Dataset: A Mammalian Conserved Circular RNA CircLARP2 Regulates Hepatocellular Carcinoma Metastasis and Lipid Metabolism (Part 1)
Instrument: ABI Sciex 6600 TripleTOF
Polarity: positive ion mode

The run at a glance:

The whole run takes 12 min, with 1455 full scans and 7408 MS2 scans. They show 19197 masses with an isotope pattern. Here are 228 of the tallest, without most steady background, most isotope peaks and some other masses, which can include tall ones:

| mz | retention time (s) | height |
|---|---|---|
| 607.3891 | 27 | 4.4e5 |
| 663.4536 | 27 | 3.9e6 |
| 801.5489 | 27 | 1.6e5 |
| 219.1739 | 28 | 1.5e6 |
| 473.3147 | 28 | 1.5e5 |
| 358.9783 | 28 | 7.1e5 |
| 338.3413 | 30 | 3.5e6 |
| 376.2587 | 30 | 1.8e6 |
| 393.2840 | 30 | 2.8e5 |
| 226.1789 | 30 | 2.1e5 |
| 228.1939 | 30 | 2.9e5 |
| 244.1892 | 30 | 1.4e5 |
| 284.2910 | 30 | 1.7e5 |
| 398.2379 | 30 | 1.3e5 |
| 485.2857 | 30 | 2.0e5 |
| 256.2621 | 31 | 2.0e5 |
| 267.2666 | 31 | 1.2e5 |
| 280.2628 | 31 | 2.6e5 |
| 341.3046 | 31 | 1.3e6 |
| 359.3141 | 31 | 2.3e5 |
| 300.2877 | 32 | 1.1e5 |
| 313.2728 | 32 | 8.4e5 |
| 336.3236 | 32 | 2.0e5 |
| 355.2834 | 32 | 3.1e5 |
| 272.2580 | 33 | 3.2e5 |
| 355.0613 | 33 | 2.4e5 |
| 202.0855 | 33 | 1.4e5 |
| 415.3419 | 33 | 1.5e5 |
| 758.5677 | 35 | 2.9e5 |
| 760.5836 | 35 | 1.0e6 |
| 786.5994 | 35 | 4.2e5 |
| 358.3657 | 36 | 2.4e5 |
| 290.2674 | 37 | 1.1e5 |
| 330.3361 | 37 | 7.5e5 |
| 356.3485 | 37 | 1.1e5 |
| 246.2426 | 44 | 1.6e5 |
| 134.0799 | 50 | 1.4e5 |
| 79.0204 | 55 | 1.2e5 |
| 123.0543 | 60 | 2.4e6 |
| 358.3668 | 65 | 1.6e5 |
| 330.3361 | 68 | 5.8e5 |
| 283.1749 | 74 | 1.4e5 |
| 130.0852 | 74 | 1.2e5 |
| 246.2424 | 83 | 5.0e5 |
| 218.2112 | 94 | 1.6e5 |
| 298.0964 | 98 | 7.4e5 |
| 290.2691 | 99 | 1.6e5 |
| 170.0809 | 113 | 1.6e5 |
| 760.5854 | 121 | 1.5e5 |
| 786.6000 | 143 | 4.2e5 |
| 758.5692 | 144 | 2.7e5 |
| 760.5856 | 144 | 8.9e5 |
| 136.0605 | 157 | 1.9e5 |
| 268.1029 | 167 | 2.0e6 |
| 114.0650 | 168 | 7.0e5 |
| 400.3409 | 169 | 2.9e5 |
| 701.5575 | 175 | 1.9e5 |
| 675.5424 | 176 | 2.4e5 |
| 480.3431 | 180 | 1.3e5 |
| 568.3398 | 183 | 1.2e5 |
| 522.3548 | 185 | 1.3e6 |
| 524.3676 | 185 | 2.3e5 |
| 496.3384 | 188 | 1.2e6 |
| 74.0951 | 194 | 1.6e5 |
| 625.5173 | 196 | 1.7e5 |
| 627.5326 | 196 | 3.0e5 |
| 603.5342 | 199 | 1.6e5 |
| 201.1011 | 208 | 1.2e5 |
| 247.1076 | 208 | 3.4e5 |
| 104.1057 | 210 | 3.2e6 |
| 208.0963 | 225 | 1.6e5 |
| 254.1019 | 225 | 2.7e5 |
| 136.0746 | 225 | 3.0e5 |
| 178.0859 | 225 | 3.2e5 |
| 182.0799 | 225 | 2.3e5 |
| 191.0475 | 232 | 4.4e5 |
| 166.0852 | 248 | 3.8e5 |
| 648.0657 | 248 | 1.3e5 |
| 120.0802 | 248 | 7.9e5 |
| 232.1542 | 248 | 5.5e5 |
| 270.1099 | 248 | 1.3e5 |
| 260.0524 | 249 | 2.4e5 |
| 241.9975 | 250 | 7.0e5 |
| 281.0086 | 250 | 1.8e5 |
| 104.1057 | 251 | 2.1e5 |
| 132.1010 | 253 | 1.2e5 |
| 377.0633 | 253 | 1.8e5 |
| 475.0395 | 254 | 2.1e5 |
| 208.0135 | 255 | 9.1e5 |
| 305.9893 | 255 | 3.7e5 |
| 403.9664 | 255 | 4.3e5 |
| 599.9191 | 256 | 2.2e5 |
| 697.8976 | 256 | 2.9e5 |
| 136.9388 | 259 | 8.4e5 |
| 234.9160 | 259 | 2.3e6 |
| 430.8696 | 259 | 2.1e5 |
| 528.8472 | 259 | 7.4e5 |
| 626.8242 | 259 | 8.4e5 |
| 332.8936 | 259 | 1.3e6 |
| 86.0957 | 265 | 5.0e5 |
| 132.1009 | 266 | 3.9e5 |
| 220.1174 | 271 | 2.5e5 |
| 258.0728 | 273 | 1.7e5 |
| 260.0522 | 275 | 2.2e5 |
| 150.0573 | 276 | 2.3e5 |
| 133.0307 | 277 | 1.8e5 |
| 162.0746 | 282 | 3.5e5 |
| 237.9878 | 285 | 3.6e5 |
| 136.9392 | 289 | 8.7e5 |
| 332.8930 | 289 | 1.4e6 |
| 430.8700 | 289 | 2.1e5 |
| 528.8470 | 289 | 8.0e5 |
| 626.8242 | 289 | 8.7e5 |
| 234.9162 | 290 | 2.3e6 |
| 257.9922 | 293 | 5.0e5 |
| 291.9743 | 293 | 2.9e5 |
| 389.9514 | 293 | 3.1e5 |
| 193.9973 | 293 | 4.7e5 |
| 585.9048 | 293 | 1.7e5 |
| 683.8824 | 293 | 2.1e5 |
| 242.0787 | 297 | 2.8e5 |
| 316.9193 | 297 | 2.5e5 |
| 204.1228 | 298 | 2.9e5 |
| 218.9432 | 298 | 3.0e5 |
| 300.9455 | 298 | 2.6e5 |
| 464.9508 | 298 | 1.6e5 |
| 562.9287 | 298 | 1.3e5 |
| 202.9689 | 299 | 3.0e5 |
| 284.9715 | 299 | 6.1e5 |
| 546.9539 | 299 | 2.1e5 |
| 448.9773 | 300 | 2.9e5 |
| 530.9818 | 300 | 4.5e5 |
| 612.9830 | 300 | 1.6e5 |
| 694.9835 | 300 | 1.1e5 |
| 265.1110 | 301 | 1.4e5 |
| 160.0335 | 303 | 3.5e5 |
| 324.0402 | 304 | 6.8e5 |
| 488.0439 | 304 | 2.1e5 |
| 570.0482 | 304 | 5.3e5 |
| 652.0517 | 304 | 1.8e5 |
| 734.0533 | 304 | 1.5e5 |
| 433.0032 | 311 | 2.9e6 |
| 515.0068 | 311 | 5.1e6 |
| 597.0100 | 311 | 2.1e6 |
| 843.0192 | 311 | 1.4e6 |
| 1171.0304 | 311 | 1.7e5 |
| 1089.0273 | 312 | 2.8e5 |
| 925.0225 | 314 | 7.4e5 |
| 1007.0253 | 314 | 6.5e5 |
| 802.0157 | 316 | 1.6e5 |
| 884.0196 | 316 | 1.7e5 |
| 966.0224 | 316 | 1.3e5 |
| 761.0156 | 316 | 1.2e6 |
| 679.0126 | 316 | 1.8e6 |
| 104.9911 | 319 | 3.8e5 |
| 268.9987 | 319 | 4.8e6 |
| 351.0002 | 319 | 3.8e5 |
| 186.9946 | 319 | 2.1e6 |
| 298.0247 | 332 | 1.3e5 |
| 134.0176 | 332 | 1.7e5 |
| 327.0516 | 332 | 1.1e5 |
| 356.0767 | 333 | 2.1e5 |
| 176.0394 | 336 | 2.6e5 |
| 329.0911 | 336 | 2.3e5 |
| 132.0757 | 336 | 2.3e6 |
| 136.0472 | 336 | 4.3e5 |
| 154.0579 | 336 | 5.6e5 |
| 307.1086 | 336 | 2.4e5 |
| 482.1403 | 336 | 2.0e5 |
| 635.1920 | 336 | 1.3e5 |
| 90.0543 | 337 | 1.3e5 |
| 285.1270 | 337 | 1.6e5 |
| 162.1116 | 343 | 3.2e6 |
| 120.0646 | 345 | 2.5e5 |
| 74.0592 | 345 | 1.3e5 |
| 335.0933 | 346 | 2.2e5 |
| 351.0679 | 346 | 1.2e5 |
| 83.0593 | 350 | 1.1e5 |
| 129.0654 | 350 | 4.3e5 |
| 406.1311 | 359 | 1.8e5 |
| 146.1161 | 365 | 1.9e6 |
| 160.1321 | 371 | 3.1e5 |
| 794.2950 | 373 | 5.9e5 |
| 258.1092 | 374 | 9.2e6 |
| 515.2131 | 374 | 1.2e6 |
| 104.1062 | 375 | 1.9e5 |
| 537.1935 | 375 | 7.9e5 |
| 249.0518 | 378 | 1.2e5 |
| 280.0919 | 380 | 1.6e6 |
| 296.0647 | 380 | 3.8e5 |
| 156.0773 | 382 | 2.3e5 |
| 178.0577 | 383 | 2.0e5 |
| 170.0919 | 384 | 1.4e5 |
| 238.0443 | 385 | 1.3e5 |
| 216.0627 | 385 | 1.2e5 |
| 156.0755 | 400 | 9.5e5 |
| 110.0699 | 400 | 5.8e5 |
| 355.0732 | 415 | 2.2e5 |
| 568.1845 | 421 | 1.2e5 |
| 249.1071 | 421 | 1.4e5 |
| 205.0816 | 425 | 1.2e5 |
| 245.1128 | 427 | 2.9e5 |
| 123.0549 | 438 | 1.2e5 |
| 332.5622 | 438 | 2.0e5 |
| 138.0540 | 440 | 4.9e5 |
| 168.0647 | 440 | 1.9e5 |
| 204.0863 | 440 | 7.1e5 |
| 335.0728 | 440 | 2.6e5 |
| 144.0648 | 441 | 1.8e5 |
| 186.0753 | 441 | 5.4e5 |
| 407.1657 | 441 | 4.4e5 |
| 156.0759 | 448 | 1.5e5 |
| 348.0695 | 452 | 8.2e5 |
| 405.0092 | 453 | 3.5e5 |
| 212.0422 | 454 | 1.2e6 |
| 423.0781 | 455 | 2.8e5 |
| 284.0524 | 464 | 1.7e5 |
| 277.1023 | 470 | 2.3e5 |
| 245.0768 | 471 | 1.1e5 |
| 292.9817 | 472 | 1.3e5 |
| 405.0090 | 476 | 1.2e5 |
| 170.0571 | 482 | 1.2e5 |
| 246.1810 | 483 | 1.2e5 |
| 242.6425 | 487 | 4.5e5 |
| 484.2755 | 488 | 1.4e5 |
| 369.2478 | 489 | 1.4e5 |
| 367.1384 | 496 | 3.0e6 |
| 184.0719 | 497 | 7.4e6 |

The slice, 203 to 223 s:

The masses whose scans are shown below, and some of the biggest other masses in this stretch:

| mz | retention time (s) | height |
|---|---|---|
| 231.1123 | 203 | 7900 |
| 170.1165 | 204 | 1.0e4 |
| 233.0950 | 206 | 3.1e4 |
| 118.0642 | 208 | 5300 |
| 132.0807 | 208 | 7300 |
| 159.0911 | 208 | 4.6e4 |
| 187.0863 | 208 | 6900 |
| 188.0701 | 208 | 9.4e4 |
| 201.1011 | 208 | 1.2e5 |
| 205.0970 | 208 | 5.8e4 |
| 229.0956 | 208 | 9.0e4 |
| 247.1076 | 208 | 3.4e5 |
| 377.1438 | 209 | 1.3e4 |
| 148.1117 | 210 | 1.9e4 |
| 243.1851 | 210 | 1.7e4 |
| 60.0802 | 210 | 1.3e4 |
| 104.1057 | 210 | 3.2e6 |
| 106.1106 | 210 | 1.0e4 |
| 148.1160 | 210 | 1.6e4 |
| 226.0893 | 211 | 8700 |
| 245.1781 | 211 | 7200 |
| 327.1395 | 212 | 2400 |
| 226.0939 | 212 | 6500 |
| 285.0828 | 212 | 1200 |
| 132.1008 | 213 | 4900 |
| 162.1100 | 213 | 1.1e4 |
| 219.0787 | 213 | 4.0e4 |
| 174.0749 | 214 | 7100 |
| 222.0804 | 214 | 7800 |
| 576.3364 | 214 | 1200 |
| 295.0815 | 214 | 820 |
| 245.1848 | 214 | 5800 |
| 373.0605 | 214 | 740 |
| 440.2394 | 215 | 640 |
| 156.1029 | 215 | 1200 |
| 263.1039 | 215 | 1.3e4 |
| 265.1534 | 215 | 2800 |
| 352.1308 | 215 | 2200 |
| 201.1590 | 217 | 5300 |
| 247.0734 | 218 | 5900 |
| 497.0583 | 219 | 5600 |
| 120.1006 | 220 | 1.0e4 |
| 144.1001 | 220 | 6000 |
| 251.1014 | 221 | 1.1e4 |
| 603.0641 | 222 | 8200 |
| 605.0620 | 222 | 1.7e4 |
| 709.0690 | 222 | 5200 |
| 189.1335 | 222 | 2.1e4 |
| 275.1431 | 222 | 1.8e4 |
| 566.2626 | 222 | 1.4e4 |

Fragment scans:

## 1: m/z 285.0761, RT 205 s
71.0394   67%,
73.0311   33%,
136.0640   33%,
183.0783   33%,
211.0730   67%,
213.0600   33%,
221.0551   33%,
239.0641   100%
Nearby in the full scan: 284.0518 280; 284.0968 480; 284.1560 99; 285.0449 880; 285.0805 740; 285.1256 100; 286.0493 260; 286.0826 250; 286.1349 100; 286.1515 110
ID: Best ion formula, uncertain: C16H13O5+. A better scan would help confirm this. Much of the strong signal is not assigned to this ion.

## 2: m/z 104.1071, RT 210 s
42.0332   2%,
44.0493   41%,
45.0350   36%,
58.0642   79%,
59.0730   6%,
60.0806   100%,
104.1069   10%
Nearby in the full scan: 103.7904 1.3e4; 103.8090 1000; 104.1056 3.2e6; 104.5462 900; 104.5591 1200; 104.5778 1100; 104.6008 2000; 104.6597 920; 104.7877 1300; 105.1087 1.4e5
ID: [M]+, C5H14NO, C[N+](C)(C)CCO, Choline [level 2] Regioisomers cannot be ruled out by MS2.
Peak formulas, by exact mass:
- m/z 104.1069 precursor
- m/z 60.0806 C3H10N+ protonated trimethylamine
- m/z 58.0642 C3H8N+ dimethyliminium
- m/z 44.0493 C2H6N+ (loss of C3H8O)
- m/z 42.0332 C2H4N+

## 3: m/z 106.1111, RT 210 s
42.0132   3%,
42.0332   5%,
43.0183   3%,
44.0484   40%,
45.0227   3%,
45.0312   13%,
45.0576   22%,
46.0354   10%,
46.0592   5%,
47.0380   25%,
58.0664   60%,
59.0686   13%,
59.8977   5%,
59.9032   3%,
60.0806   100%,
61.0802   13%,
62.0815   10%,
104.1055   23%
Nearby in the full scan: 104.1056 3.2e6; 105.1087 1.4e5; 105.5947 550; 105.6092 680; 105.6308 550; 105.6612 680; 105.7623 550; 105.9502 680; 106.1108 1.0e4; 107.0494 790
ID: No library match. No confident formula. Low-mass fragments fit 60.0806 C3H10N+. The spectrum may be mixed.

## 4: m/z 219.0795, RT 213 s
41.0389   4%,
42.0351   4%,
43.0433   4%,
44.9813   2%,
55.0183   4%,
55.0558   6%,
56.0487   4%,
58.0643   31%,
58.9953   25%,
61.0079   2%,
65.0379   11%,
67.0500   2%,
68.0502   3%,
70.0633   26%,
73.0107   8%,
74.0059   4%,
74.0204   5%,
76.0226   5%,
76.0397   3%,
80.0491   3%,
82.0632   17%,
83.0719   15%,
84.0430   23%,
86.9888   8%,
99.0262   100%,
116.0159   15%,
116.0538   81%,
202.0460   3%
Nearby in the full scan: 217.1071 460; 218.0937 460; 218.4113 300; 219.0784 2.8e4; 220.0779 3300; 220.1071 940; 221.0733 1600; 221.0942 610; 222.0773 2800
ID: Ion C8H15N2O3S+, likely [M+H]+ of C8H14N2O3S; structure open.
Peak formulas, by exact mass:
- m/z 116.0538 C5H10NS+ (loss of C3H5NO3)
- m/z 116.0159 C4H6NOS+ (loss of C4H9NO2)
- m/z 99.0262 C5H7S+ (loss of C3H8N2O3)
- m/z 86.9888 C3H3OS+ (loss of C5H12N2O2)
- m/z 84.0430 C4H6NO+ (loss of C4H9NO2S)
- m/z 76.0226 C2H6NS+ (loss of C6H9NO3)
- m/z 74.0059 C2H4NS+ (loss of C6H11NO3)
- m/z 73.0107 C3H5S+ (loss of C5H10N2O3)
- m/z 65.0379 C5H5+ (loss of C3H10N2O3S)
- m/z 58.9953 C2H3S+ (loss of C6H12N2O3)
- m/z 58.0643 C3H8N+ (loss of C5H7NO3S)
- m/z 56.0487 C3H6N+ (loss of C5H9NO3S)
- m/z 55.0183 C3H3O+ (loss of C5H12N2O2S)
- m/z 42.0351 C2H4N+ (loss of C6H11NO3S)
- m/z 41.0389 C3H5+ (loss of C5H10N2O3S)
Candidates for C8H14N2O3S [M+H]+, with the chance of each:
- 11% CC1(C)NC(C(=O)NCC(=O)O)CS1 (in silico)
- 6% CCC1NC(C(=O)NCC(=O)O)CS1 (in silico)
- 3% C=CCSCC(N)C(=O)NCC(=O)O (in silico)
- 80% other

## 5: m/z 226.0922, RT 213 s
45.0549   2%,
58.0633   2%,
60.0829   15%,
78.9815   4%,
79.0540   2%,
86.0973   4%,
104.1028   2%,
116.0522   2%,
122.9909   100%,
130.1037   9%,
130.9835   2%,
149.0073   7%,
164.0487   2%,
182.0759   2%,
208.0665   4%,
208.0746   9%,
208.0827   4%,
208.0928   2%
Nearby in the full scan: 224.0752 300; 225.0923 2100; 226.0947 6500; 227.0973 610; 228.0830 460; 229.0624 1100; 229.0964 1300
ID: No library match. Formula candidates: C8H20NO2S2+, score 0.13.

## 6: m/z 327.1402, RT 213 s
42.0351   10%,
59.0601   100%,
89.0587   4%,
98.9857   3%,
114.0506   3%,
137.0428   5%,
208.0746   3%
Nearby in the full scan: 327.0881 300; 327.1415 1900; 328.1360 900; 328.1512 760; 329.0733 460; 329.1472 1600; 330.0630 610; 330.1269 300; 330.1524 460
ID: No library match. No confident formula. Low-mass fragments fit 59.0601 C2H7N2+, 42.0351 C2H4N+.

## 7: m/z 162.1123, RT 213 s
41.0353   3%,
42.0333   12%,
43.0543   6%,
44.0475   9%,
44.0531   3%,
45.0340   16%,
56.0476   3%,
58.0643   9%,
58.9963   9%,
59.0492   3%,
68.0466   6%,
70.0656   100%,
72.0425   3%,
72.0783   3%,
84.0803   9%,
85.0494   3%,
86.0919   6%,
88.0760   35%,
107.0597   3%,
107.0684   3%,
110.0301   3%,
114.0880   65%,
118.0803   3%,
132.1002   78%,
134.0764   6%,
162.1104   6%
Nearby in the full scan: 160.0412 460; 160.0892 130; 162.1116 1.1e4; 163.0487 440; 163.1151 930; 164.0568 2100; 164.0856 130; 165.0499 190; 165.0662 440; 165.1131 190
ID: Composition C7H16NO3+; not identified further.
Peak formulas, by exact mass:
- m/z 162.1104 precursor
- m/z 132.1002 C6H14NO2+ (loss of CH2O)
- m/z 88.0760 C4H10NO+ (loss of C3H6O2)
- m/z 84.0803 C5H10N+ (loss of C2H6O3)
- m/z 70.0656 C4H8N+ (loss of C3H8O3)
- m/z 58.0643 C3H8N+ (loss of C4H8O3)
- m/z 45.0340 C2H5O+ (loss of C5H11NO2)
- m/z 43.0543 C3H7+ (loss of C4H9NO3)
- m/z 42.0333 C2H4N+ (loss of C5H12O3)

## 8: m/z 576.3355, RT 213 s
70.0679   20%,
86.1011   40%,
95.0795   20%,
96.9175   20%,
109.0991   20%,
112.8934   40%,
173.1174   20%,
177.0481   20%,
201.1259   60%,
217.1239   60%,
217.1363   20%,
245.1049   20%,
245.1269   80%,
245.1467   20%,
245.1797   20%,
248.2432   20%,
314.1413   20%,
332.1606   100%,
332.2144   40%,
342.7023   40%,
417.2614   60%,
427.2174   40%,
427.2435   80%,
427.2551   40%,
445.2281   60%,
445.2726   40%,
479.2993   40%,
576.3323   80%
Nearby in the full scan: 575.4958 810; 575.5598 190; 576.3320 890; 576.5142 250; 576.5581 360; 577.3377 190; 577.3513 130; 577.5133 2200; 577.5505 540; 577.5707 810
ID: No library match. Formula candidates: C32H50NO6S+, score 0.09.

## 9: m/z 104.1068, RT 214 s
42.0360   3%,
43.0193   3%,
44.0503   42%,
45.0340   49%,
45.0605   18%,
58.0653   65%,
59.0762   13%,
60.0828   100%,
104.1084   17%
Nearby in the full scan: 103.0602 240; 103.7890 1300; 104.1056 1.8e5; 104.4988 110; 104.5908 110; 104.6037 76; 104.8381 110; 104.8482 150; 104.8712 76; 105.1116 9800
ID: Composition C5H14NO+; not identified further. A better scan would help confirm this.
Peak formulas, by exact mass:
- m/z 58.0653 C3H8N+ (loss of C2H6O)
- m/z 45.0340 C2H5O+ (loss of C3H9N)
- m/z 44.0503 C2H6N+ (loss of C3H8O)

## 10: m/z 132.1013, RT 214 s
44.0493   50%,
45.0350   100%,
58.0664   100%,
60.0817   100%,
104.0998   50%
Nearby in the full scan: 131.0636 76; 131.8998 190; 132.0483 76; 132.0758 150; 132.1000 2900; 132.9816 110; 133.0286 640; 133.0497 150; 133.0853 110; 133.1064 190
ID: Composition C6H14NO2+; not identified further.
Peak formulas, by exact mass:
- m/z 60.0817 C3H10N+ (loss of C3H4O2)
- m/z 58.0664 C3H8N+ (loss of C3H6O2)
- m/z 44.0493 C2H6N+ (loss of C4H8O2)

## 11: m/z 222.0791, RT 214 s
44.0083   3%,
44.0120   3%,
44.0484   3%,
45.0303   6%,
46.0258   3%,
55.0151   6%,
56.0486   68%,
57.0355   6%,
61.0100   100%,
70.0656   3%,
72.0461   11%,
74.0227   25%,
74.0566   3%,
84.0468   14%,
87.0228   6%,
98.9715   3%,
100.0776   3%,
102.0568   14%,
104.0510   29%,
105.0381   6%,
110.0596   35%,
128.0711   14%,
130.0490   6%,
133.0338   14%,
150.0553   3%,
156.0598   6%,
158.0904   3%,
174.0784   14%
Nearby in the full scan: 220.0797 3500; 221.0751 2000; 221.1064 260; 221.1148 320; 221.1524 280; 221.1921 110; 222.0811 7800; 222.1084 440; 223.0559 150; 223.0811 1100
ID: Ion C8H16NO4S+, likely [M+H]+ of C8H15NO4S; structure open.
Peak formulas, by exact mass:
- m/z 130.0490 C5H8NO3+ (loss of C3H8OS)
- m/z 128.0711 C6H10NO2+ (loss of C2H6O2S)
- m/z 110.0596 C6H8NO+
- m/z 74.0227 C2H4NO2+ (loss of C6H12O2S)
- m/z 61.0100 C2H5S+ (loss of C6H11NO4)
- m/z 56.0486 C3H6N+ (loss of C5H10O4S)

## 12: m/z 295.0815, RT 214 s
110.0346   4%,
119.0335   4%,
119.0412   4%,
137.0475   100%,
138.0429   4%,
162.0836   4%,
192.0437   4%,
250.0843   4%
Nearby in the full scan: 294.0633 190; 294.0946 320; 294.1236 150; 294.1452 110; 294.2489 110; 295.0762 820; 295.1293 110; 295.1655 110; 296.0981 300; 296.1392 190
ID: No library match. Formula candidates: C15H11N4O3+, score 0.42.

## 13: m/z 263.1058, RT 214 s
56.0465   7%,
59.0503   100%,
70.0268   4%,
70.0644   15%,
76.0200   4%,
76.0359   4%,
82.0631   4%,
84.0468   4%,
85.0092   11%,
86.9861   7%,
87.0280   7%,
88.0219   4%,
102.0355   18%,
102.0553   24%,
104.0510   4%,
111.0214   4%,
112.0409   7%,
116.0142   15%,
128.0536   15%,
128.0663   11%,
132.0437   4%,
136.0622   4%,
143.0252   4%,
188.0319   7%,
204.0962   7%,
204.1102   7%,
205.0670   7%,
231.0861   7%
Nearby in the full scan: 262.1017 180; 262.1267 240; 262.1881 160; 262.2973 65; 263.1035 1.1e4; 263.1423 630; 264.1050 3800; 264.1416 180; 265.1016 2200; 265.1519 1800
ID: Composition C10H19N2O4S+; not identified further. Another ion of the same compound would help confirm this.
Peak formulas, by exact mass:
- m/z 128.0536 C6H10NS+ (loss of C4H9NO4)
- m/z 102.0553 C4H8NO2+ (loss of C6H11NO2S)
- m/z 85.0092 C4H5S+ (loss of C6H14N2O4)
- m/z 70.0644 C4H8N+ (loss of C6H11NO4S)
- m/z 59.0503 C3H7O+

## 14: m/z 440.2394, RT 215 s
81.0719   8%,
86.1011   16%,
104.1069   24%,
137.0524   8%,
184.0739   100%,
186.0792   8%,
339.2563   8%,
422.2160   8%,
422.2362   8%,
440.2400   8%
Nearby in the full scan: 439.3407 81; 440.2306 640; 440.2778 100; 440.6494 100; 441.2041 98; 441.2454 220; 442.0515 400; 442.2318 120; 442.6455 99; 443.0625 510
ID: Tentatively the lipid PC 11:0 (C19H38NO8P, [M+H]+). A better scan would help confirm this.
Peak formulas, by exact mass:
- m/z 440.2400 precursor
- m/z 104.1069 C5H14NO+

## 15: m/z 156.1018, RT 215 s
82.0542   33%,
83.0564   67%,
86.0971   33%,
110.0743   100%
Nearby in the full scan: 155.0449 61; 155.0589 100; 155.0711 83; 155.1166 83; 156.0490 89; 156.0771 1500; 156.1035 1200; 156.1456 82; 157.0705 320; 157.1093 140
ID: Best ion formula, uncertain: C8H14NO2+. Much of the strong signal is not assigned to this ion. The spectrum may be mixed.

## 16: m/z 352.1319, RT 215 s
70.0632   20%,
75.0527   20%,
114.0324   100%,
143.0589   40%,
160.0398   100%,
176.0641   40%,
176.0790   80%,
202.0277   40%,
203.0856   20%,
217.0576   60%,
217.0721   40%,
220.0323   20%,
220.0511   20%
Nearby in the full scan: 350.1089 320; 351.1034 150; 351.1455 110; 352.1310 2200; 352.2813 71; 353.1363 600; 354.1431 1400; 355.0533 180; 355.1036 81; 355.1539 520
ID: Best ion formula, uncertain: C16H22N3O4S+.
Peak formulas, by exact mass:
- m/z 203.0856 C8H15N2O2S+ (loss of C8H7NO2)
- m/z 202.0277 C6H8N3O3S+ (loss of C10H14O)
- m/z 160.0398 C9H6NO2+ (loss of C7H16N2O2S)
- m/z 143.0589 C9H7N2+
Candidates, with the chance of each:
- 32% Epicillin, CC1(C)SC2C(NC(=O)C(N)C3=CCC=CC3)C(=O)N2C1C(=O)O as [M+H]+
- 11% Penicillin G, CC1(C)SC2C(NC(=O)Cc3ccccc3)C(=O)N2C1C(=O)O as [M+NH4]+
- 57% other

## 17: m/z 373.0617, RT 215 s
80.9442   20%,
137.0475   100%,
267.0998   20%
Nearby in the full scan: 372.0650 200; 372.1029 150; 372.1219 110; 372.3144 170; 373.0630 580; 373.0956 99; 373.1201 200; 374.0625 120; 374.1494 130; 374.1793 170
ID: Composition C16H18KN2O4S+; not identified further. Another ion of the same compound would help confirm this. The spectrum may be mixed.
Peak formulas, by exact mass:
- m/z 137.0475 C5H10KN2+

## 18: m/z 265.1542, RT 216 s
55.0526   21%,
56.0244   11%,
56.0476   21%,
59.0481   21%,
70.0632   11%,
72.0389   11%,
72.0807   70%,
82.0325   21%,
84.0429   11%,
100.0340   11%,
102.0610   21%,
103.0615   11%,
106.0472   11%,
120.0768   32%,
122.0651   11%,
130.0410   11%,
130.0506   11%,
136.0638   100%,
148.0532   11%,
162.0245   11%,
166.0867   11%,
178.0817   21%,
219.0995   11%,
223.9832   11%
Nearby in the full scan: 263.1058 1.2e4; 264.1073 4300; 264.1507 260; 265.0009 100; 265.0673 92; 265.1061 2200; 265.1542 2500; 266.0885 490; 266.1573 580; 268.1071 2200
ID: Best ion formula, uncertain: C14H21N2O3+. The spectrum may be mixed.
Peak formulas, by exact mass:
- m/z 219.0995 C13H15O3+ (loss of CH6N2)
- m/z 166.0867 C9H12NO2+ (loss of C5H9NO)
- m/z 130.0506 C5H8NO3+ (loss of C9H13N)
- m/z 84.0429 C4H6NO+ (loss of C10H15NO2)
- m/z 72.0807 C4H10N+ (loss of C10H11NO3)
- m/z 59.0481 C3H7O+
Candidates for C14H20N2O3 [M+H]+, with the chance of each:
- 13% Valylphenylalanine, CC(C)C(N)C(=O)NC(Cc1ccccc1)C(=O)O
- 87% other

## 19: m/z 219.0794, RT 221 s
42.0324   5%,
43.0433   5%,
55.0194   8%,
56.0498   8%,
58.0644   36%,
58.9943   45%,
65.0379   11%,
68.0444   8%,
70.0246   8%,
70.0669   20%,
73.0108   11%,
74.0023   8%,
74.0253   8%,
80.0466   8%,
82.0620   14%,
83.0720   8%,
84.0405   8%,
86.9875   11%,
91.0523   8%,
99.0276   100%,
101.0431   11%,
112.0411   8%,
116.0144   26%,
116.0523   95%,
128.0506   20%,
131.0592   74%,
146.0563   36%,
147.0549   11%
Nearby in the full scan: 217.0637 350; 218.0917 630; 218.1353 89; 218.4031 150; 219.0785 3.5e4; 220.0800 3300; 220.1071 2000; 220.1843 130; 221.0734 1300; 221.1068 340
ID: Ion C8H15N2O3S+, likely [M+H]+ of C8H14N2O3S; structure open. Class: Carboxylic acids and derivatives.
Peak formulas, by exact mass:
- m/z 147.0549 C8H7N2O+
- m/z 131.0592 C8H7N2+
- m/z 116.0523 C5H10NS+ (loss of C3H5NO3)
- m/z 101.0431 C5H9S+ (loss of C3H6N2O3)
- m/z 73.0108 C3H5S+ (loss of C5H10N2O3)
- m/z 65.0379 C5H5+ (loss of C3H10N2O3S)
- m/z 58.9943 C2H3S+ (loss of C6H12N2O3)
- m/z 58.0644 C3H8N+ (loss of C5H7NO3S)
- m/z 56.0498 C3H6N+ (loss of C5H9NO3S)
- m/z 42.0324 C2H4N+ (loss of C6H11NO3S)
Candidates for C8H14N2O3S [M+H]+, with the chance of each:
- 11% CC1(C)NC(C(=O)NCC(=O)O)CS1 (in silico)
- 6% CCC1NC(C(=O)NCC(=O)O)CS1 (in silico)
- 3% C=CCSCC(N)C(=O)NCC(=O)O (in silico)
- 80% other

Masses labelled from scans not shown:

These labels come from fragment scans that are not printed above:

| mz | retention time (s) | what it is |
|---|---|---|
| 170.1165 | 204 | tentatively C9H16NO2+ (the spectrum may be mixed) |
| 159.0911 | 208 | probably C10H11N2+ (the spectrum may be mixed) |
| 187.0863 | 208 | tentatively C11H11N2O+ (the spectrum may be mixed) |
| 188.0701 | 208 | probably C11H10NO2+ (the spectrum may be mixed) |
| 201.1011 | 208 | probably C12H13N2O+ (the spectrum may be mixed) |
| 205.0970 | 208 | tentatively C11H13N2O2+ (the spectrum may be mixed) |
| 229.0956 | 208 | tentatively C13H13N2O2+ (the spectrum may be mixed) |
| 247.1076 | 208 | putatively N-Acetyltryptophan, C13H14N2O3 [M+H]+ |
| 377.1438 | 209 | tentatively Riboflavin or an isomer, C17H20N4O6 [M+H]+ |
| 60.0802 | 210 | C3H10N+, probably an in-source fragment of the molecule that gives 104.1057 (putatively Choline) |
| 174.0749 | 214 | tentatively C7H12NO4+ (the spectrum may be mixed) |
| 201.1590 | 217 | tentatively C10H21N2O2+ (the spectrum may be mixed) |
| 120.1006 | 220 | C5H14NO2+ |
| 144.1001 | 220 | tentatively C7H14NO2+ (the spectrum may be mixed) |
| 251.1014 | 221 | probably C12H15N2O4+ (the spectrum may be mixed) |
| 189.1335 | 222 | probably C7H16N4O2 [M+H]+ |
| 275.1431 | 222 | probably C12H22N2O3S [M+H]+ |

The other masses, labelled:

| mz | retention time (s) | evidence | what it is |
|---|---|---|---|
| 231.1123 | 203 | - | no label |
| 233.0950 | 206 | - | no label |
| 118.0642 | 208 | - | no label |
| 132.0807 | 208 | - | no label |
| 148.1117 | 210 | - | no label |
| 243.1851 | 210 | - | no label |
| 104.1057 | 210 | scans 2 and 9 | putatively Choline, C5H14NO [M]+ |
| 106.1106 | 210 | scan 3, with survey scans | probably an isotope peak of 104.1057 |
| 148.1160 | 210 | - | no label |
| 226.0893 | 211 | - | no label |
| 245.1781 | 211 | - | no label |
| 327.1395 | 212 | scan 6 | no label |
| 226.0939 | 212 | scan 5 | no label |
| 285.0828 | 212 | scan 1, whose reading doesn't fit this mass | no label |
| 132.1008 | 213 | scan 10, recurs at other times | C6H14NO2+ (perhaps background, or a peak's tail) |
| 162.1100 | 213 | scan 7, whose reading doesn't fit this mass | no label |
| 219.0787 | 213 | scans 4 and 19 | probably C8H14N2O3S [M+H]+ |
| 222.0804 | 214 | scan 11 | probably C8H15NO4S [M+H]+ |
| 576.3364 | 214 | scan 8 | no label |
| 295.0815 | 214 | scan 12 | no label |
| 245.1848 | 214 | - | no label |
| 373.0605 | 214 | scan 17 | probably C16H18KN2O4S+ (the spectrum may be mixed) |
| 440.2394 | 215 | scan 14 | tentatively PC 11:0, C19H38NO8P [M+H]+ |
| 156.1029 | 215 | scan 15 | tentatively C8H14NO2+ (the spectrum may be mixed) |
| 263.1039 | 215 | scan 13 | probably C10H19N2O4S+ |
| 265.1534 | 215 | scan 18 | tentatively C14H21N2O3+ (the spectrum may be mixed) |
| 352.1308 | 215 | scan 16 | tentatively C16H22N3O4S+ |
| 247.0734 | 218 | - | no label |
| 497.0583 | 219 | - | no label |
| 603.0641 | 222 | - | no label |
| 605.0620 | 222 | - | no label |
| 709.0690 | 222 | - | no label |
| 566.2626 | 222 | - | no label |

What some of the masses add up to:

- At 210 s, 2 masses probably come from one molecule, putatively Choline (C5H14NO): 104.1057 [M]+ and 60.0802 fragment.